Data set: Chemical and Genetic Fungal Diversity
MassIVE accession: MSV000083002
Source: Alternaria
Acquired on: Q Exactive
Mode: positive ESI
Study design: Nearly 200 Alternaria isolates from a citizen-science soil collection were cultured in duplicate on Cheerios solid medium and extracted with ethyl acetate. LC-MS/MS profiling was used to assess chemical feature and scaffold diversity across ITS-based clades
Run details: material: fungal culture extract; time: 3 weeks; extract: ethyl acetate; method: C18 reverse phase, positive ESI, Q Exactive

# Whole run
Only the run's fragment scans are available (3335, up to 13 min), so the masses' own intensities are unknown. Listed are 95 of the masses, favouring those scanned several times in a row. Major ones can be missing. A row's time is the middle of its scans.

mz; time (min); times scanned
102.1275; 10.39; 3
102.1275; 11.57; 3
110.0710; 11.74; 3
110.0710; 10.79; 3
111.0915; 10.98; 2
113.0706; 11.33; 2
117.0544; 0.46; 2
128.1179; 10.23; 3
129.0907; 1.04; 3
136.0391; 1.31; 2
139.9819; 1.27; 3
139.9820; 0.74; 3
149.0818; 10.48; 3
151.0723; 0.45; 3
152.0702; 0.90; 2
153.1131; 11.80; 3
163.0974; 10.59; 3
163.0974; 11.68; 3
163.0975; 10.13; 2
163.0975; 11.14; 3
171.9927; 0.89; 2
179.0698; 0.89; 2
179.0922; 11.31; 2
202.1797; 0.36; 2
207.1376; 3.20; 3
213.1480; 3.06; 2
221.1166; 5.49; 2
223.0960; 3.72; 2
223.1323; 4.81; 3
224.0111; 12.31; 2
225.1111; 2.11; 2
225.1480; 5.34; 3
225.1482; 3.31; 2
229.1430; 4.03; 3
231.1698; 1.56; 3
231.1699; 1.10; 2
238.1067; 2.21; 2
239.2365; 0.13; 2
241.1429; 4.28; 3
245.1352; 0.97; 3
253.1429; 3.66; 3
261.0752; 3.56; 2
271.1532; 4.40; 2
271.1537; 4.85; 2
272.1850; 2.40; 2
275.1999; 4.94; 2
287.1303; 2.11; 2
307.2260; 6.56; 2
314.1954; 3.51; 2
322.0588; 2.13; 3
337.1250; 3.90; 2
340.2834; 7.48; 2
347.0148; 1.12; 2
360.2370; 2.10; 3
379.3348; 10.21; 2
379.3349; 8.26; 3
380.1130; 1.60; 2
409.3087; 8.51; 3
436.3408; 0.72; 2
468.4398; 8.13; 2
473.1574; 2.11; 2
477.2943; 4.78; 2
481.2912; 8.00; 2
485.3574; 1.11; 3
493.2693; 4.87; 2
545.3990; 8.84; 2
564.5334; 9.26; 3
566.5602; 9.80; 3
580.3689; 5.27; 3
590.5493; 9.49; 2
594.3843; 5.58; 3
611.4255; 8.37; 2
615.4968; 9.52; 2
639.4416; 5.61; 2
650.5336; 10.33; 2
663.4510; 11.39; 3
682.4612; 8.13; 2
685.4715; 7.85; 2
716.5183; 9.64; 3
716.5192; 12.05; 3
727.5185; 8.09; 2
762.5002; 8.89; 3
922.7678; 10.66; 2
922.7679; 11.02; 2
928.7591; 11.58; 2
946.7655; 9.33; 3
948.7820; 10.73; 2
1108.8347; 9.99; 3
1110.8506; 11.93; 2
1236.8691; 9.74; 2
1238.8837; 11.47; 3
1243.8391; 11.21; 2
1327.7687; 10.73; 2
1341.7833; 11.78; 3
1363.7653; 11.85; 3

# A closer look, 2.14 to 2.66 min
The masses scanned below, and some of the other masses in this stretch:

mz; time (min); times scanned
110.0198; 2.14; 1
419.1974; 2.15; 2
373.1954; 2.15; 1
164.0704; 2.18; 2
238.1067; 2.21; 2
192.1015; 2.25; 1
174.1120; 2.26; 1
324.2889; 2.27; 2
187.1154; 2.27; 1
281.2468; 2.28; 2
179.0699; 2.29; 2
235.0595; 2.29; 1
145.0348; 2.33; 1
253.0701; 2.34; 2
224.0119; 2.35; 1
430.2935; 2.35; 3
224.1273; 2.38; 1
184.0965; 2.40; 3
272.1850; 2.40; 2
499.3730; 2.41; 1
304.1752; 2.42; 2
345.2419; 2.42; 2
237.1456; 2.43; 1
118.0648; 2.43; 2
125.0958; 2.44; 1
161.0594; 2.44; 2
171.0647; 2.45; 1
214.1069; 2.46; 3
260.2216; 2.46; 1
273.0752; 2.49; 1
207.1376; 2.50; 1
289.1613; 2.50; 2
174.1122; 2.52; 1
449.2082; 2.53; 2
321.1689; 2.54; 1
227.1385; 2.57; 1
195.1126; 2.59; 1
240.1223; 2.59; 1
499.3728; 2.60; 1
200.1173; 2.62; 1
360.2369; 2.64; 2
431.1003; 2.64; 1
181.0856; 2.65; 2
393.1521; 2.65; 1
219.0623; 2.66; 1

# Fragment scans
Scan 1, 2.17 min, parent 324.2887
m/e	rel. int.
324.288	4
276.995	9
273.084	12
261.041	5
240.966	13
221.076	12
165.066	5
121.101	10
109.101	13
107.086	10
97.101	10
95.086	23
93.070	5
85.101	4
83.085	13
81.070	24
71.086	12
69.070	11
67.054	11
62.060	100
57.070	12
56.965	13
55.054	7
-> N-acylethanolamine; NAE 18:2; C20H37NO2; [M+H]+.

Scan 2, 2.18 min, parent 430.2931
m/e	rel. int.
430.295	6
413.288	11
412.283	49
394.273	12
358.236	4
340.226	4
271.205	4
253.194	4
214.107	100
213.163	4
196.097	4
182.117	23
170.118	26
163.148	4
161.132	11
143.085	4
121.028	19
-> Level 3: C26H39NO4 | [M+H]+ | CCC(C)c1c(O)c(C(=O)C2C3C(C)CC(C)CC3C=CC2C2(C)OC2C)c(O)n1C or isomer

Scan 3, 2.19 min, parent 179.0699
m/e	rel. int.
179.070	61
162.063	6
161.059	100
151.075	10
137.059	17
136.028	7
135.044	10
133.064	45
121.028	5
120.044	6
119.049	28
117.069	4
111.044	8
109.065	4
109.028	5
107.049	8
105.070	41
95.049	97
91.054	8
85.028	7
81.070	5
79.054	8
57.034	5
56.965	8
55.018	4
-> C10H11O3+; most likely C10H10O3 as [M+H]+. No structure assigned. Confidence 0.85.

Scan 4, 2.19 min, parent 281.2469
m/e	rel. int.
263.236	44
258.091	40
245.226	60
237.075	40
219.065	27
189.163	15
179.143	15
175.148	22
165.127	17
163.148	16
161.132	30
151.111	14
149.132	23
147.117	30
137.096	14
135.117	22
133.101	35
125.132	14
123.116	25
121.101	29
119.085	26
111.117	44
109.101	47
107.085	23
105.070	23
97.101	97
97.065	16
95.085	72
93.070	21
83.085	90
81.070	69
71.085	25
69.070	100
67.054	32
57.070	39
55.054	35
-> Ion formula C18H33O2+; adduct and structure open. Confidence 1.00.

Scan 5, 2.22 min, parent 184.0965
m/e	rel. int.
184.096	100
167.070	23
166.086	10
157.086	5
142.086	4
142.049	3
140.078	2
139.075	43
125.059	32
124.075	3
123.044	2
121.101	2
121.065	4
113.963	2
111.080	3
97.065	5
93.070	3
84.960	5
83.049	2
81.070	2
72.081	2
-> Ion formula C9H14NO3+; adduct and structure open. Confidence 1.00.

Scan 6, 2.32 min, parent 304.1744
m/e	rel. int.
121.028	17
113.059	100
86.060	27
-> Ion formula C14H26NO6+; adduct and structure open. Confidence 1.00.

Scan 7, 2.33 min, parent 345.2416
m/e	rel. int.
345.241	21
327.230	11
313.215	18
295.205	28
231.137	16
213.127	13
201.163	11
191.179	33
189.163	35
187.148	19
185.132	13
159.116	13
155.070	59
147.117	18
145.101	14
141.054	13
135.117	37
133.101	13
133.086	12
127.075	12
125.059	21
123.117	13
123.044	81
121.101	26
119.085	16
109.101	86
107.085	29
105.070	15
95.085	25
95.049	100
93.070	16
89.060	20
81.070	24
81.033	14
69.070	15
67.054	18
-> Ion formula C22H33O3+; adduct and structure open. Confidence 1.00.
Ranked candidates for C22H32O3 [M+H]+:
  Tricycloalternarene 5b, COC1CCC2=C(CC3C(C(C)=CCC=C(C)C)CCC3(C)O2)C1=O 9%
  Tricycloalternarene 5a, COC1CCC(=O)C2=C1OC1(C)CCC(C(C)=CCC=C(C)C)C1C2 6%
  not listed 85%

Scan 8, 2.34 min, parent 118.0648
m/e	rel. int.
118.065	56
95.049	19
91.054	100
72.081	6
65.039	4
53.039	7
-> Ion formula C8H8N+; adduct and structure open. Confidence 1.00.

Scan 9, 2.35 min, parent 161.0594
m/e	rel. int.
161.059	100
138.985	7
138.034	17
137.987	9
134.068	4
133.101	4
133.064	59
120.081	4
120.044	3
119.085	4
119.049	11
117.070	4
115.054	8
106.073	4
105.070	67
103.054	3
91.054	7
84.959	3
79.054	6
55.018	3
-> Ion formula C10H9O2+; adduct and structure open. Confidence 1.00.

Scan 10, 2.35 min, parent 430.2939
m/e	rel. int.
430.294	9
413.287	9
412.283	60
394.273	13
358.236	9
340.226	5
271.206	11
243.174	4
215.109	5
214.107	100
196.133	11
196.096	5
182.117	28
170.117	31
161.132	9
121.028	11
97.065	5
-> C26H39NO4, [M+H]+: c1(O)c(C(=O)C2C3C(C)CC(C)CC3C=CC2C2(C)OC2C)c(O)n(C)c1C(C)CC or an isomer (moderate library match).

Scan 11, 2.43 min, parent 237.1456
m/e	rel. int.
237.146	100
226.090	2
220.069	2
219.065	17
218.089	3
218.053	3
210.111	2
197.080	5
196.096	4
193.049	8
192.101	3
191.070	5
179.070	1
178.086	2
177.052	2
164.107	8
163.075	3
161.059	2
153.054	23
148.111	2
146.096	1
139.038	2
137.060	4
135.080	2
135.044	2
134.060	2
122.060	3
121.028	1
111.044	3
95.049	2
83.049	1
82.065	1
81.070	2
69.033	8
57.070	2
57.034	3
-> Small ions: 164.107 C10H14NO+, 81.070 C6H9+, 69.033 C4H5O+, 57.070 C4H9+, 57.034 C3H5O+. Formula: undetermined. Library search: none.

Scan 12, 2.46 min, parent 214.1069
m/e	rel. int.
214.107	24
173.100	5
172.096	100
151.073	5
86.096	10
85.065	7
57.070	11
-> Ion formula C10H16NO4+; adduct and structure open. Confidence 1.00.

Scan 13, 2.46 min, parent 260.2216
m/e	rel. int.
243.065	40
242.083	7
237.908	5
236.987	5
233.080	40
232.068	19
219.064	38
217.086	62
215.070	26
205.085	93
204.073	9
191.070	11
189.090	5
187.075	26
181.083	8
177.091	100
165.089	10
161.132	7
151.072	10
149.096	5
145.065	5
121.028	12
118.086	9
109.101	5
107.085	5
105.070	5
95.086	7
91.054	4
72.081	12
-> Small ions: 118.086 C5H12NO2+, 72.081 C4H10N+. Formula: undetermined. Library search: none.

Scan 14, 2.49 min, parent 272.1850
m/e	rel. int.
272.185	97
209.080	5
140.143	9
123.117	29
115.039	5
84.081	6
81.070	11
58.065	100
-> C14H26NO4+; most likely C14H25NO4 as [M+H]+. No structure assigned. Confidence 0.94. Class: Fatty Acyls.
Ranked candidates for C14H25NO4 [M+H]+:
  COC(=O)CCC(=O)OC1CC(C)(C)NC(C)(C)C1 25%
  CC1(C)CC(OC(=O)CCCC(=O)O)CC(C)(C)N1 23%
  CC(CC(=O)OC1CC(C)(C)NC(C)(C)C1)C(=O)O 4%
  not listed 48%

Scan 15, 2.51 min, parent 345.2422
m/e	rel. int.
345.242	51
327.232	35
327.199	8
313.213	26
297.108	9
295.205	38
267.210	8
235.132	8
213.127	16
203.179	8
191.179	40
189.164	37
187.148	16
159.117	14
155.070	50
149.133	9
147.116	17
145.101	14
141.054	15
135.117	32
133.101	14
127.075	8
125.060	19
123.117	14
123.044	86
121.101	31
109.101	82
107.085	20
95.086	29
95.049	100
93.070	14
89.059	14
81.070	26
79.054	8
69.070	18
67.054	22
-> Ion formula C22H33O3+; adduct and structure open. Confidence 1.00. Class: Prenol lipids.

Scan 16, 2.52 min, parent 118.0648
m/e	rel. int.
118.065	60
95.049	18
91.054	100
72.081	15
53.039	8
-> Ion formula C8H8N+; adduct and structure open. Confidence 1.00.

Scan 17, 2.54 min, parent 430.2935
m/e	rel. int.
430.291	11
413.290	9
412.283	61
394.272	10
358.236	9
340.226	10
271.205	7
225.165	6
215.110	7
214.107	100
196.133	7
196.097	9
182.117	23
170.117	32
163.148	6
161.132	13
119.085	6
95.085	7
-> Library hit: CCC(C)c1c(O)c(C(=O)C2C3C(C)CC(C)CC3C=CC2C2(C)OC2C)c(O)n1C; C26H39NO4; [M+H]+. Isomers are not excluded.

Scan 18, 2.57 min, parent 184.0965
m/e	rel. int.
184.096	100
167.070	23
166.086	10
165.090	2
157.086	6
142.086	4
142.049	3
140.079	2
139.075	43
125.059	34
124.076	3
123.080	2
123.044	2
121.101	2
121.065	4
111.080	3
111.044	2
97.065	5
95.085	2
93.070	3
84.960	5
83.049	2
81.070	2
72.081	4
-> C9H14NO3+; most likely C9H13NO3 as [M+H]+. No structure assigned. Confidence 0.91.
Ranked candidates for C9H13NO3 [M+H]+:
  3-Aipta, CC(=O)C1=C(O)C(C(C)C)NC1=O 15%
  not listed 85%

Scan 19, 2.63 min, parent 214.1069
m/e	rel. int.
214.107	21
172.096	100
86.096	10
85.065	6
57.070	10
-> Ion formula C10H16NO4+; adduct and structure open. Confidence 1.00.

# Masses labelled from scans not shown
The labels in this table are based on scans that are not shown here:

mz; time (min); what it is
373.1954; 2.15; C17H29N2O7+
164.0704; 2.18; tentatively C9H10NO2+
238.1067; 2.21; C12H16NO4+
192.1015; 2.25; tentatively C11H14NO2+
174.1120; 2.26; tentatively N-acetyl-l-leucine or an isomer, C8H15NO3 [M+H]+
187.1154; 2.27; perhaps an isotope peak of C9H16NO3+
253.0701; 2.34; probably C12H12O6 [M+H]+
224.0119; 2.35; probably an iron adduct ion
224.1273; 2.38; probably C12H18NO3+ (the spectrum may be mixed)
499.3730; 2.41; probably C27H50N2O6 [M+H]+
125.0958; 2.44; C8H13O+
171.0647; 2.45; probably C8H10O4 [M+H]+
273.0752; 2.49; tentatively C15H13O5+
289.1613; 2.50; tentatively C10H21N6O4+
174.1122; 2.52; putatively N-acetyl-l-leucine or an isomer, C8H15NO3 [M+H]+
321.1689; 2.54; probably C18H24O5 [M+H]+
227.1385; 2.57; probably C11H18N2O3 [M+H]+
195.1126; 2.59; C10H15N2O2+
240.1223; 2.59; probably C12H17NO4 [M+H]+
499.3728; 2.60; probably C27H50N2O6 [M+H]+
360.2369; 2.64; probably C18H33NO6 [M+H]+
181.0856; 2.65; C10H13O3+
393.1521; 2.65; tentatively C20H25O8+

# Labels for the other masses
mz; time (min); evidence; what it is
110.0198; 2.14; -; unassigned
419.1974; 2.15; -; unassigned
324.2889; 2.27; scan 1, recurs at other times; NAE 18:2, C20H37NO2 [M+H]+ (perhaps background, or a peak's tail)
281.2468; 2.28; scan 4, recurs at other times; C18H33O2+ (perhaps background, or a peak's tail)
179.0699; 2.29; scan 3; probably C10H10O3 [M+H]+
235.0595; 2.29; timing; probably [M+H-H2O]+ of the molecule that gives 253.0701 (C12H12O6)
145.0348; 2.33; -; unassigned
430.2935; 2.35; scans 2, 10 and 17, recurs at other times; putatively CCC(C)c1c(O)c(C(=O)C2C3C(C)CC(C)CC3C=CC2C2(C)OC2C)c(O)n1C, C26H39NO4 [M+H]+ (perhaps background, or a peak's tail)
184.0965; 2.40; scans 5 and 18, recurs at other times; probably C9H13NO3 [M+H]+ (perhaps background, or a peak's tail)
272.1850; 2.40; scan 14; probably C14H25NO4 [M+H]+
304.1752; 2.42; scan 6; C14H26NO6+
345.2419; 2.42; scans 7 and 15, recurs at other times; C22H33O3+ (perhaps background, or a peak's tail)
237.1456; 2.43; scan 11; unassigned
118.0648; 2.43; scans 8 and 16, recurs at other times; C8H8N+ (perhaps background, or a peak's tail)
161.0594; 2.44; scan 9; C10H9O2+
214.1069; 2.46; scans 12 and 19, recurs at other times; C10H16NO4+ (perhaps background, or a peak's tail)
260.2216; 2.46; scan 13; unassigned
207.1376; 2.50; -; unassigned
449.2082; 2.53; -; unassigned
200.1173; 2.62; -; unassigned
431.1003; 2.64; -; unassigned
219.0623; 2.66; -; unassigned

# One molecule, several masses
- At 2.34 min, 2 masses probably come from one molecule, C12H12O6: 253.0701 [M+H]+ and 235.0595 [M+H-H2O]+.